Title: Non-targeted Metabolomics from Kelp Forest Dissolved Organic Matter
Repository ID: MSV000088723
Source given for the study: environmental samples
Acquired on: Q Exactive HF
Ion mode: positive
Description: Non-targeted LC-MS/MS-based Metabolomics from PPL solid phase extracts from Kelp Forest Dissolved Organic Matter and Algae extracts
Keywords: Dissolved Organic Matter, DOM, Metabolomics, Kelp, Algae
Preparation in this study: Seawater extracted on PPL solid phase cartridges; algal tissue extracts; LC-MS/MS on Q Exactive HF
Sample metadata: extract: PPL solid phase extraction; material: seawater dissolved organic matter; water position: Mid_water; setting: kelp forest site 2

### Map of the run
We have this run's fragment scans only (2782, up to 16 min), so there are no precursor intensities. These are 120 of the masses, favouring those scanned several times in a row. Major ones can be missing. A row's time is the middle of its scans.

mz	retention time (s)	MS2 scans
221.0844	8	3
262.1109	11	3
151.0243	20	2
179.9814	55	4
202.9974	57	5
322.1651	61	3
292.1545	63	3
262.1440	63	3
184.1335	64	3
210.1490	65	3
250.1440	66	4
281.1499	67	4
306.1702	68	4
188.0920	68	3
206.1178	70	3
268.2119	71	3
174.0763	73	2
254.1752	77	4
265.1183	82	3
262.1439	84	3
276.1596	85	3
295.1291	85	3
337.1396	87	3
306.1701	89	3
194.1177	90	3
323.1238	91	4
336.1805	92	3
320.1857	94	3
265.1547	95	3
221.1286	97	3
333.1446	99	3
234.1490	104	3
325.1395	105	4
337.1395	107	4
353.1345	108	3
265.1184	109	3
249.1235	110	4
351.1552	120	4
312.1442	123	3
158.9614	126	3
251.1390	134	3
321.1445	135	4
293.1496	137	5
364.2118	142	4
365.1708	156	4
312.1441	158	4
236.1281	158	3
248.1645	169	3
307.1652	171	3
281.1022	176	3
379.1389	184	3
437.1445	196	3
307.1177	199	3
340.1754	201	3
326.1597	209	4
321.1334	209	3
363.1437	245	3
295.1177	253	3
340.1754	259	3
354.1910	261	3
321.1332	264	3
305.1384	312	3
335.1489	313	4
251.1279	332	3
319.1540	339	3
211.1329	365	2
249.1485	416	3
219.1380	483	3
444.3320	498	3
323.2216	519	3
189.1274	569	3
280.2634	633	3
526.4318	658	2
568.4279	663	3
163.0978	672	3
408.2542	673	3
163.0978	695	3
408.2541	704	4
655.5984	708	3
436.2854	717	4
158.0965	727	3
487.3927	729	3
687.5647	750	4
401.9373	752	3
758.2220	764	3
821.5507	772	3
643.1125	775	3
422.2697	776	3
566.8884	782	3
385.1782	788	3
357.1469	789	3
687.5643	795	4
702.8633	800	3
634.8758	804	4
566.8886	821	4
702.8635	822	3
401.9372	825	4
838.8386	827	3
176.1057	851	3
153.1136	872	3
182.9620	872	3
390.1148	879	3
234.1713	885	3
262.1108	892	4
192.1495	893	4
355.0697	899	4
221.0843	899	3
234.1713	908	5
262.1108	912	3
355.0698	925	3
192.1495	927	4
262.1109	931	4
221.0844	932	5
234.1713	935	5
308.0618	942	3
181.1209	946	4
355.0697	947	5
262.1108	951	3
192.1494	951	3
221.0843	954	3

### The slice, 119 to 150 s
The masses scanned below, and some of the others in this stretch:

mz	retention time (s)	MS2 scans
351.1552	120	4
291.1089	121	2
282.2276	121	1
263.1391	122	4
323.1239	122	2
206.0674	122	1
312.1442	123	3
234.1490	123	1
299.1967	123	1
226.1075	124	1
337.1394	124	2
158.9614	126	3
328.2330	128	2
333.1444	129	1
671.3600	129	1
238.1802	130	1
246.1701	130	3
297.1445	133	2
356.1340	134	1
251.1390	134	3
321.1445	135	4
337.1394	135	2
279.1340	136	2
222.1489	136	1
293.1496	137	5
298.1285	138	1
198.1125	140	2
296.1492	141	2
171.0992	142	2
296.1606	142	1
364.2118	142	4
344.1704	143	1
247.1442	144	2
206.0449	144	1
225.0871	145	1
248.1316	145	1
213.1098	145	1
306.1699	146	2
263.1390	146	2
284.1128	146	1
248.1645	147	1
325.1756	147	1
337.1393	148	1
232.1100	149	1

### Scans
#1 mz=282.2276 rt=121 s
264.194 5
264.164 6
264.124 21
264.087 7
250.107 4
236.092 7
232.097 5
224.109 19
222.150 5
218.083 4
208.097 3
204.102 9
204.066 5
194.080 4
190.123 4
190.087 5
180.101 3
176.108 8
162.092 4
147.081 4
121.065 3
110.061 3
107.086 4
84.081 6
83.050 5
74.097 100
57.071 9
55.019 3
Low-mass fragments fit 74.097 C4H12N+. Formula: undetermined. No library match.

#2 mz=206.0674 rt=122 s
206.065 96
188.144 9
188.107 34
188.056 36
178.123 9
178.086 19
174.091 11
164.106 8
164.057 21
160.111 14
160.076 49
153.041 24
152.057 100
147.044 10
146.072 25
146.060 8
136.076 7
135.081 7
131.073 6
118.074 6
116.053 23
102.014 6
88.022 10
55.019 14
Precursor loses C2H2O to 164.057. Low-mass fragments fit 164.057 C6H6N5O+, 146.060 C9H8NO+, 136.076 C8H10NO+. Formula: undetermined. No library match.

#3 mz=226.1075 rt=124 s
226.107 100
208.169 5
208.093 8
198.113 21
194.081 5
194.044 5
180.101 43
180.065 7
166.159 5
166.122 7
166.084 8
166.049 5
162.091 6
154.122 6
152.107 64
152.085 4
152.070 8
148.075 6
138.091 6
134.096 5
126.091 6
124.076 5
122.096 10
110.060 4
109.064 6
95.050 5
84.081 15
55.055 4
C11H16NO4+; most likely C11H15NO4 as [M+H]+. No structure assigned. This scan alone may not settle the call. (p = 0.84).
Assigned peaks:
  m/z 55.055 C4H7+
  m/z 84.081 C5H10N+
  m/z 95.050 C6H7O+
  m/z 109.064 C7H9O+
  m/z 110.060 C6H8NO+
  m/z 122.096 C8H12N+
  m/z 124.076 C7H10NO+
  m/z 126.091 C7H12NO+
  m/z 134.096 C9H12N+ (loss of C2H4O4)
  m/z 138.091 C8H12NO+ (loss of C3H4O3)
  m/z 148.075 C9H10NO+ (loss of C2H6O3)
  m/z 152.107 C9H14NO+ (loss of C2H2O3)
  m/z 154.122 C9H16NO+ (loss of C2O3)
  m/z 180.101 C10H14NO2+ (loss of CH2O2)
  m/z 198.113 C10H16NO3+ (loss of CO)
  m/z 226.107 precursor

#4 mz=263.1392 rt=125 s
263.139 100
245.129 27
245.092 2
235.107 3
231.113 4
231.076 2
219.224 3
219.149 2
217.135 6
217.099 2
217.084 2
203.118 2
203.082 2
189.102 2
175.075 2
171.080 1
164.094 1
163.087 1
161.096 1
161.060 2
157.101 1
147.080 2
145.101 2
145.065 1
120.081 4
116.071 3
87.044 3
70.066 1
Composition C14H19N2O3+; not identified further. (p = 0.99).
Assigned peaks:
  m/z 70.066 C4H8N+
  m/z 87.044 C4H7O2+
  m/z 116.071 C5H10NO2+
  m/z 120.081 C8H10N+
  m/z 145.065 C10H9O+
  m/z 145.101 C11H13+
  m/z 147.080 C10H11O+
  m/z 157.101 C12H13+
  m/z 161.060 C10H9O2+
  m/z 161.096 C11H13O+
  m/z 163.087 C9H11N2O+
  m/z 175.075 C11H11O2+ (loss of C3H8N2O)
  m/z 189.102 C11H13N2O+ (loss of C3H6O2)
  m/z 203.082 C11H11N2O2+ (loss of C3H8O)
  m/z 203.118 C12H15N2O+ (loss of C2H4O2)
  m/z 217.099 C12H13N2O2+ (loss of C2H6O)
  m/z 217.135 C13H17N2O+ (loss of CH2O2)
  m/z 231.113 C13H15N2O2+ (loss of CH4O)
  m/z 245.129 C14H17N2O2+ (loss of H2O)
  m/z 263.139 precursor

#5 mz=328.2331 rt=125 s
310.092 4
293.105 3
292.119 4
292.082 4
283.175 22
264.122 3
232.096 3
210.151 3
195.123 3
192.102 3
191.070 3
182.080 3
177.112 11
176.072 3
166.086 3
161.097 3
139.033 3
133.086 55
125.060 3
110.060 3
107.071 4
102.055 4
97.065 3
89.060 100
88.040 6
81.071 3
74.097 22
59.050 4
Composition C14H34NO7+; not identified further. (p = 0.97). Class: Organooxygen compounds.
Assigned peaks:
  m/z 59.050 C3H7O+
  m/z 89.060 C4H9O2+
  m/z 107.071 C4H11O3+
  m/z 133.086 C6H13O3+
  m/z 177.112 C8H17O4+
  m/z 283.175 C12H27O7+ (loss of C2H7N)

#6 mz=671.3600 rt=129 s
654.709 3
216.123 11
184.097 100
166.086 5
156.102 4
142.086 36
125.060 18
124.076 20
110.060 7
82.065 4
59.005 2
Low-mass fragments fit 142.086 C7H12NO2+, 125.060 C7H9O2+, 124.076 C7H10NO+, 110.060 C6H8NO+. Formula: undetermined. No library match.

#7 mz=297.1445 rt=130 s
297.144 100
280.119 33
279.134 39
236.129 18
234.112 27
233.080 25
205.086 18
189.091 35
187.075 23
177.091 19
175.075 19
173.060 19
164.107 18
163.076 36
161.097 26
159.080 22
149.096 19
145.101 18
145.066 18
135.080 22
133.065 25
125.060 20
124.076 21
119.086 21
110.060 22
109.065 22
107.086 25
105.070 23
Ion formula probably C14H21N2O5+. (p = 0.84).
Assigned peaks:
  m/z 105.070 C8H9+
  m/z 107.086 C8H11+
  m/z 109.065 C7H9O+
  m/z 110.060 C6H8NO+
  m/z 119.086 C9H11+
  m/z 124.076 C7H10NO+
  m/z 125.060 C7H9O2+
  m/z 133.065 C9H9O+
  m/z 135.080 C9H11O+
  m/z 145.066 C10H9O+
  m/z 145.101 C11H13+
  m/z 149.096 C10H13O+
  m/z 159.080 C11H11O+
  m/z 161.097 C11H13O+
  m/z 163.076 C10H11O2+
  m/z 164.107 C10H14NO+
  m/z 173.060 C11H9O2+
  m/z 175.075 C11H11O2+
  m/z 177.091 C11H13O2+
  m/z 187.075 C12H11O2+
  m/z 189.091 C12H13O2+
  m/z 205.086 C12H13O3+ (loss of C2H8N2O2)
  m/z 234.112 C13H16NO3+ (loss of CH5NO2)
  m/z 236.129 C13H18NO3+ (loss of CH3NO2)
  m/z 279.134 C14H19N2O4+ (loss of H2O)
  m/z 280.119 C14H18NO5+ (loss of NH3)
  m/z 297.144 precursor

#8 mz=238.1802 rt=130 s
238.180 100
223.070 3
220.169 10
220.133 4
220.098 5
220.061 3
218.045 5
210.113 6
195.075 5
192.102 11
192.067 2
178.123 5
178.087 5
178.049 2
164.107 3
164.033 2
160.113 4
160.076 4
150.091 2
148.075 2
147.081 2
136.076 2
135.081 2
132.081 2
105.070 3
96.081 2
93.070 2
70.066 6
C14H24NO2+; most likely C14H23NO2 as [M+H]+. No structure assigned.

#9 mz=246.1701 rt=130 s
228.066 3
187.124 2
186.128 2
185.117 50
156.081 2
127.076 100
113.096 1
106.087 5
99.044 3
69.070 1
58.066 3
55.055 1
Composition C12H24NO4+; not identified further. (p = 0.99).
Assigned peaks:
  m/z 106.087 C4H12NO2+
  m/z 127.076 C7H11O2+
  m/z 185.117 C10H17O3+ (loss of C2H7NO)

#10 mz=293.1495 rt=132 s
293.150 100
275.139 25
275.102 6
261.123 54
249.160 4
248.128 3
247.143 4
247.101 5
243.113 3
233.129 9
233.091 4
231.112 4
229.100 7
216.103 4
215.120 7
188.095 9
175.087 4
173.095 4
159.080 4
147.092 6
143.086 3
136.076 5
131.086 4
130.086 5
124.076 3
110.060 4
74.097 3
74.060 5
Composition C15H21N2O4+; not identified further. (p = 0.96).
Assigned peaks:
  m/z 74.060 C3H8NO+
  m/z 74.097 C4H12N+
  m/z 110.060 C6H8NO+
  m/z 124.076 C7H10NO+
  m/z 130.086 C6H12NO2+
  m/z 131.086 C10H11+
  m/z 136.076 C8H10NO+
  m/z 143.086 C11H11+
  m/z 147.092 C9H11N2+
  m/z 159.080 C11H11O+
  m/z 175.087 C10H11N2O+
  m/z 188.095 C11H12N2O+•
  m/z 216.103 C13H14NO2+ (loss of C2H7NO2)
  m/z 233.129 C13H17N2O2+ (loss of C2H4O2)
  m/z 243.113 C14H15N2O2+
  m/z 248.128 C14H18NO3+ (loss of CH3NO)
  m/z 249.160 C14H21N2O2+ (loss of CO2)
  m/z 261.123 C14H17N2O3+ (loss of CH4O)
  m/z 293.150 precursor

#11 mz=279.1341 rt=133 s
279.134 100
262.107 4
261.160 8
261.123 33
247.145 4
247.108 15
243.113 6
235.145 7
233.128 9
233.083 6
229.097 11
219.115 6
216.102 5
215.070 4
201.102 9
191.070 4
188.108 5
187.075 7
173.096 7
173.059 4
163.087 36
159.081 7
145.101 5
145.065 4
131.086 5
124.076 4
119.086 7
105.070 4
Ion formula probably C14H19N2O4+. (p = 0.89).
Assigned peaks:
  m/z 105.070 C8H9+
  m/z 119.086 C9H11+
  m/z 124.076 C7H10NO+
  m/z 131.086 C10H11+
  m/z 145.065 C10H9O+
  m/z 145.101 C11H13+
  m/z 159.081 C11H11O+
  m/z 163.087 C9H11N2O+
  m/z 173.059 C11H9O2+
  m/z 173.096 C12H13O+
  m/z 187.075 C12H11O2+ (loss of C2H8N2O2)
  m/z 188.108 C12H14NO+ (loss of C2H5NO3)
  m/z 201.102 C12H13N2O+ (loss of C2H6O3)
  m/z 215.070 C13H11O3+
  m/z 229.097 C13H13N2O2+
  m/z 233.128 C13H17N2O2+ (loss of CH2O2)
  m/z 235.145 C13H19N2O2+ (loss of CO2)
  m/z 243.113 C14H15N2O2+ (loss of 2 H2O)
  m/z 247.108 C13H15N2O3+ (loss of CH4O)
  m/z 261.123 C14H17N2O3+ (loss of H2O)
  m/z 279.134 precursor

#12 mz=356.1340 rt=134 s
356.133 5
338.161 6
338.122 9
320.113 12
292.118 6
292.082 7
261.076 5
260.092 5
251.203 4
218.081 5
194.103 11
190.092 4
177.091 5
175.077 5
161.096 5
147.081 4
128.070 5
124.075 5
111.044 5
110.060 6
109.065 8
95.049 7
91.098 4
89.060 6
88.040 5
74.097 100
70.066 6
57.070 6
C16H22NO8+; most likely C16H21NO8 as [M+H]+. No structure assigned. (p = 0.89).
Assigned peaks:
  m/z 57.070 C4H9+
  m/z 70.066 C4H8N+
  m/z 74.097 C4H12N+
  m/z 88.040 C3H6NO2+
  m/z 89.060 C4H9O2+
  m/z 95.049 C6H7O+
  m/z 109.065 C7H9O+
  m/z 110.060 C6H8NO+
  m/z 111.044 C6H7O2+
  m/z 124.075 C7H10NO+
  m/z 128.070 C6H10NO2+
  m/z 147.081 C10H11O+
  m/z 161.096 C11H13O+
  m/z 175.077 C11H11O2+
  m/z 177.091 C11H13O2+
  m/z 194.103 C7H16NO5+
  m/z 260.092 C14H14NO4+
  m/z 261.076 C14H13O5+
  m/z 292.082 C14H14NO6+
  m/z 292.118 C15H18NO5+ (loss of CH2O2 + H2O)
  m/z 320.113 C16H18NO6+ (loss of 2 H2O)
  m/z 356.133 precursor

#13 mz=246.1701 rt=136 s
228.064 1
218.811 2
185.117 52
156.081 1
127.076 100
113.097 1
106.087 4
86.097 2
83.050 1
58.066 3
Composition C12H24NO4+; not identified further. (p = 0.99).
Assigned peaks:
  m/z 106.087 C4H12NO2+
  m/z 127.076 C7H11O2+
  m/z 185.117 C10H17O3+ (loss of C2H7NO)

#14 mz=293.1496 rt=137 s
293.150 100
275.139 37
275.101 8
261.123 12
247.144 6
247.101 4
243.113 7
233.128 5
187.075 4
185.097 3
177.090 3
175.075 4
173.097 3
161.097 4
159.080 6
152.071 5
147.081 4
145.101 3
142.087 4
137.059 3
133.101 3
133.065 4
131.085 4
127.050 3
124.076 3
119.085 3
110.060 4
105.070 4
Composition C15H21N2O4+; not identified further. (p = 0.95).
Possible structures for C15H20N2O4 [M+H]+ (probability):
  Epiderstatin, CC1CC(C)C(O)=NC1=CC(=O)CC1CC(=O)N=C(O)C1 42%
  none of these 58%
Assigned peaks:
  m/z 105.070 C8H9+
  m/z 110.060 C6H8NO+
  m/z 119.085 C9H11+
  m/z 124.076 C7H10NO+
  m/z 127.050 C5H7N2O2+
  m/z 131.085 C10H11+
  m/z 133.065 C9H9O+
  m/z 133.101 C10H13+
  m/z 137.059 C8H9O2+
  m/z 142.087 C7H12NO2+
  m/z 145.101 C11H13+
  m/z 147.081 C10H11O+
  m/z 152.071 C8H10NO2+
  m/z 159.080 C11H11O+
  m/z 161.097 C11H13O+
  m/z 173.097 C12H13O+
  m/z 175.075 C11H11O2+
  m/z 185.097 C13H13O+
  m/z 187.075 C12H11O2+
  m/z 243.113 C14H15N2O2+
  m/z 261.123 C14H17N2O3+ (loss of CH4O)
  m/z 275.139 C15H19N2O3+ (loss of H2O)
  m/z 293.150 precursor

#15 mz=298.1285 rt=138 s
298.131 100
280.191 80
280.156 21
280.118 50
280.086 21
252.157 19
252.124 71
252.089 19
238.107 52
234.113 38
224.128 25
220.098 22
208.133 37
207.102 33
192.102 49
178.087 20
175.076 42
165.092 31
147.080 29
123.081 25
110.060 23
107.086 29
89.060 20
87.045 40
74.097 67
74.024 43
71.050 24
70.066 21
C14H20NO6+; most likely C14H19NO6 as [M+H]+. No structure assigned. (p = 0.92). Class: Carboxylic acids and derivatives.
Assigned peaks:
  m/z 70.066 C4H8N+
  m/z 71.050 C4H7O+
  m/z 74.024 C2H4NO2+
  m/z 74.097 C4H12N+
  m/z 87.045 C4H7O2+
  m/z 89.060 C4H9O2+
  m/z 107.086 C8H11+
  m/z 110.060 C6H8NO+
  m/z 123.081 C8H11O+
  m/z 147.080 C10H11O+
  m/z 165.092 C10H13O2+
  m/z 175.076 C11H11O2+
  m/z 178.087 C10H12NO2+
  m/z 192.102 C11H14NO2+
  m/z 207.102 C12H15O3+ (loss of C2H5NO3)
  m/z 208.133 C12H18NO2+ (loss of C2H2O4)
  m/z 220.098 C12H14NO3+ (loss of C2H6O3)
  m/z 224.128 C12H18NO3+ (loss of C2H2O3)
  m/z 234.113 C13H16NO3+ (loss of CH2O2 + H2O)
  m/z 252.124 C13H18NO4+ (loss of CH2O2)
  m/z 280.118 C14H18NO5+ (loss of H2O)
  m/z 298.131 precursor

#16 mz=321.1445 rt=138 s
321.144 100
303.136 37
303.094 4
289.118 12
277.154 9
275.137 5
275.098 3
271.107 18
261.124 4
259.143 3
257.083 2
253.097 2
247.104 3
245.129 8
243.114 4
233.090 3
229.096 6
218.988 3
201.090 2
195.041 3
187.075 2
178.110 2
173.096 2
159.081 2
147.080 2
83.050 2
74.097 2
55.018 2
Composition C16H21N2O5+; not identified further. (p = 0.99).
Assigned peaks:
  m/z 55.018 C3H3O+
  m/z 74.097 C4H12N+
  m/z 83.050 C5H7O+
  m/z 147.080 C10H11O+
  m/z 159.081 C11H11O+
  m/z 173.096 C12H13O+
  m/z 187.075 C12H11O2+
  m/z 195.041 C8H7N2O4+
  m/z 229.096 C10H15NO5+•
  m/z 243.114 C14H15N2O2+ (loss of C2H6O3)
  m/z 245.129 C14H17N2O2+ (loss of C2H4O3)
  m/z 261.124 C14H17N2O3+ (loss of C2H4O2)
  m/z 289.118 C15H17N2O4+ (loss of CH4O)
  m/z 303.136 C16H19N2O4+ (loss of H2O)
  m/z 321.144 precursor

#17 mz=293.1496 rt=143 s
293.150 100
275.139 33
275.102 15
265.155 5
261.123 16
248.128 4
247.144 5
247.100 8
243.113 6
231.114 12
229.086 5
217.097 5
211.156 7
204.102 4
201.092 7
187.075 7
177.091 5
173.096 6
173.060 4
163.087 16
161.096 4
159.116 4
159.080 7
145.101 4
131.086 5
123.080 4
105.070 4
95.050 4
Composition C15H21N2O4+; not identified further. (p = 0.94).
Possible structures for C15H20N2O4 [M+H]+ (probability):
  Epiderstatin, CC1CC(C)C(O)=NC1=CC(=O)CC1CC(=O)N=C(O)C1 19%
  COC(O)C1(C)C(C#N)=C(N)OC2=C1C(=O)CC(C)(C)C2 5%
  none of these 76%
Assigned peaks:
  m/z 95.050 C6H7O+
  m/z 105.070 C8H9+
  m/z 131.086 C10H11+
  m/z 145.101 C11H13+
  m/z 159.080 C11H11O+
  m/z 159.116 C12H15+
  m/z 161.096 C11H13O+
  m/z 163.087 C9H11N2O+
  m/z 173.060 C11H9O2+
  m/z 173.096 C12H13O+
  m/z 177.091 C11H13O2+
  m/z 187.075 C12H11O2+
  m/z 201.092 C13H13O2+ (loss of C2H8N2O2)
  m/z 204.102 C12H14NO2+ (loss of C3H7NO2)
  m/z 217.097 C12H13N2O2+ (loss of C3H8O2)
  m/z 229.086 C14H13O3+
  m/z 231.114 C13H15N2O2+ (loss of C2H6O2)
  m/z 243.113 C14H15N2O2+
  m/z 247.144 C14H19N2O2+ (loss of CH2O2)
  m/z 248.128 C14H18NO3+ (loss of CH3NO)
  m/z 265.155 C14H21N2O3+ (loss of CO)
  m/z 275.139 C15H19N2O3+ (loss of H2O)
  m/z 293.150 precursor

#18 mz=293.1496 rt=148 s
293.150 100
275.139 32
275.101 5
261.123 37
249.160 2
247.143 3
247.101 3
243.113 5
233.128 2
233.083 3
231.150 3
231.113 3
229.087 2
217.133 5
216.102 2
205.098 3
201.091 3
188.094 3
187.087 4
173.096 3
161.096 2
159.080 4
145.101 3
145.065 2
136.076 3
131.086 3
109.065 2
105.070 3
Composition C15H21N2O4+; not identified further. (p = 0.99).
Assigned peaks:
  m/z 105.070 C8H9+
  m/z 109.065 C7H9O+
  m/z 131.086 C10H11+
  m/z 136.076 C8H10NO+
  m/z 145.065 C10H9O+
  m/z 145.101 C11H13+
  m/z 159.080 C11H11O+
  m/z 161.096 C11H13O+
  m/z 173.096 C12H13O+
  m/z 187.087 C11H11N2O+
  m/z 201.091 C13H13O2+ (loss of C2H8N2O2)
  m/z 205.098 C11H13N2O2+ (loss of C4H8O2)
  m/z 216.102 C13H14NO2+ (loss of C2H7NO2)
  m/z 217.133 C13H17N2O+ (loss of C2H4O3)
  m/z 229.087 C14H13O3+
  m/z 231.113 C13H15N2O2+ (loss of C2H6O2)
  m/z 231.150 C14H19N2O+ (loss of CH2O3)
  m/z 233.128 C13H17N2O2+ (loss of C2H4O2)
  m/z 243.113 C14H15N2O2+
  m/z 249.160 C14H21N2O2+ (loss of CO2)
  m/z 261.123 C14H17N2O3+ (loss of CH4O)
  m/z 293.150 precursor

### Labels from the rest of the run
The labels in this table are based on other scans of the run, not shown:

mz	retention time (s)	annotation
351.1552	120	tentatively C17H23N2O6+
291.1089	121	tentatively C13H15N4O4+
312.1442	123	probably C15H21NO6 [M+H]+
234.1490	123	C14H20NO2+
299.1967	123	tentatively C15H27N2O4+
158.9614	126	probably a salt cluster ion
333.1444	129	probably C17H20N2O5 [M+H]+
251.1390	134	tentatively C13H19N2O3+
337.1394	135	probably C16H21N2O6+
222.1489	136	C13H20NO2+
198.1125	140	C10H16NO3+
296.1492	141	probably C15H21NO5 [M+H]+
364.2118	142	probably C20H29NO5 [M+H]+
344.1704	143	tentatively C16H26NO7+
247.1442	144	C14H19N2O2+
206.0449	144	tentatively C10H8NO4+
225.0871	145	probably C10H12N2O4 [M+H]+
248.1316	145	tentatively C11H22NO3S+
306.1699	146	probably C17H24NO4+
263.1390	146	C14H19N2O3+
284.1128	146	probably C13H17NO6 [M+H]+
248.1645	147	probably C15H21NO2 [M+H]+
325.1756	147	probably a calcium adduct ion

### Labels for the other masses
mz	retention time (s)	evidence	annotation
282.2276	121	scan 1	unknown
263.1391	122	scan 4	C14H19N2O3+
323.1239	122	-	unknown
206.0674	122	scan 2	unknown
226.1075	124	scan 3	probably C11H15NO4 [M+H]+
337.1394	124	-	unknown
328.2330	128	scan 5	C14H34NO7+, in a PEG-type series, so probably a contaminant
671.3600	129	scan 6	unknown
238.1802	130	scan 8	probably C14H23NO2 [M+H]+
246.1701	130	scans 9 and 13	C12H24NO4+
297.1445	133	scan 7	tentatively C14H21N2O5+
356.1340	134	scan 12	probably C16H21NO8 [M+H]+
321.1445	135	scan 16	C16H21N2O5+
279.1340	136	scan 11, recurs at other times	tentatively C14H19N2O4+ (perhaps background, or a peak's tail)
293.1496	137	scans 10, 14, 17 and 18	C15H21N2O4+
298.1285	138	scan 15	probably C14H19NO6 [M+H]+
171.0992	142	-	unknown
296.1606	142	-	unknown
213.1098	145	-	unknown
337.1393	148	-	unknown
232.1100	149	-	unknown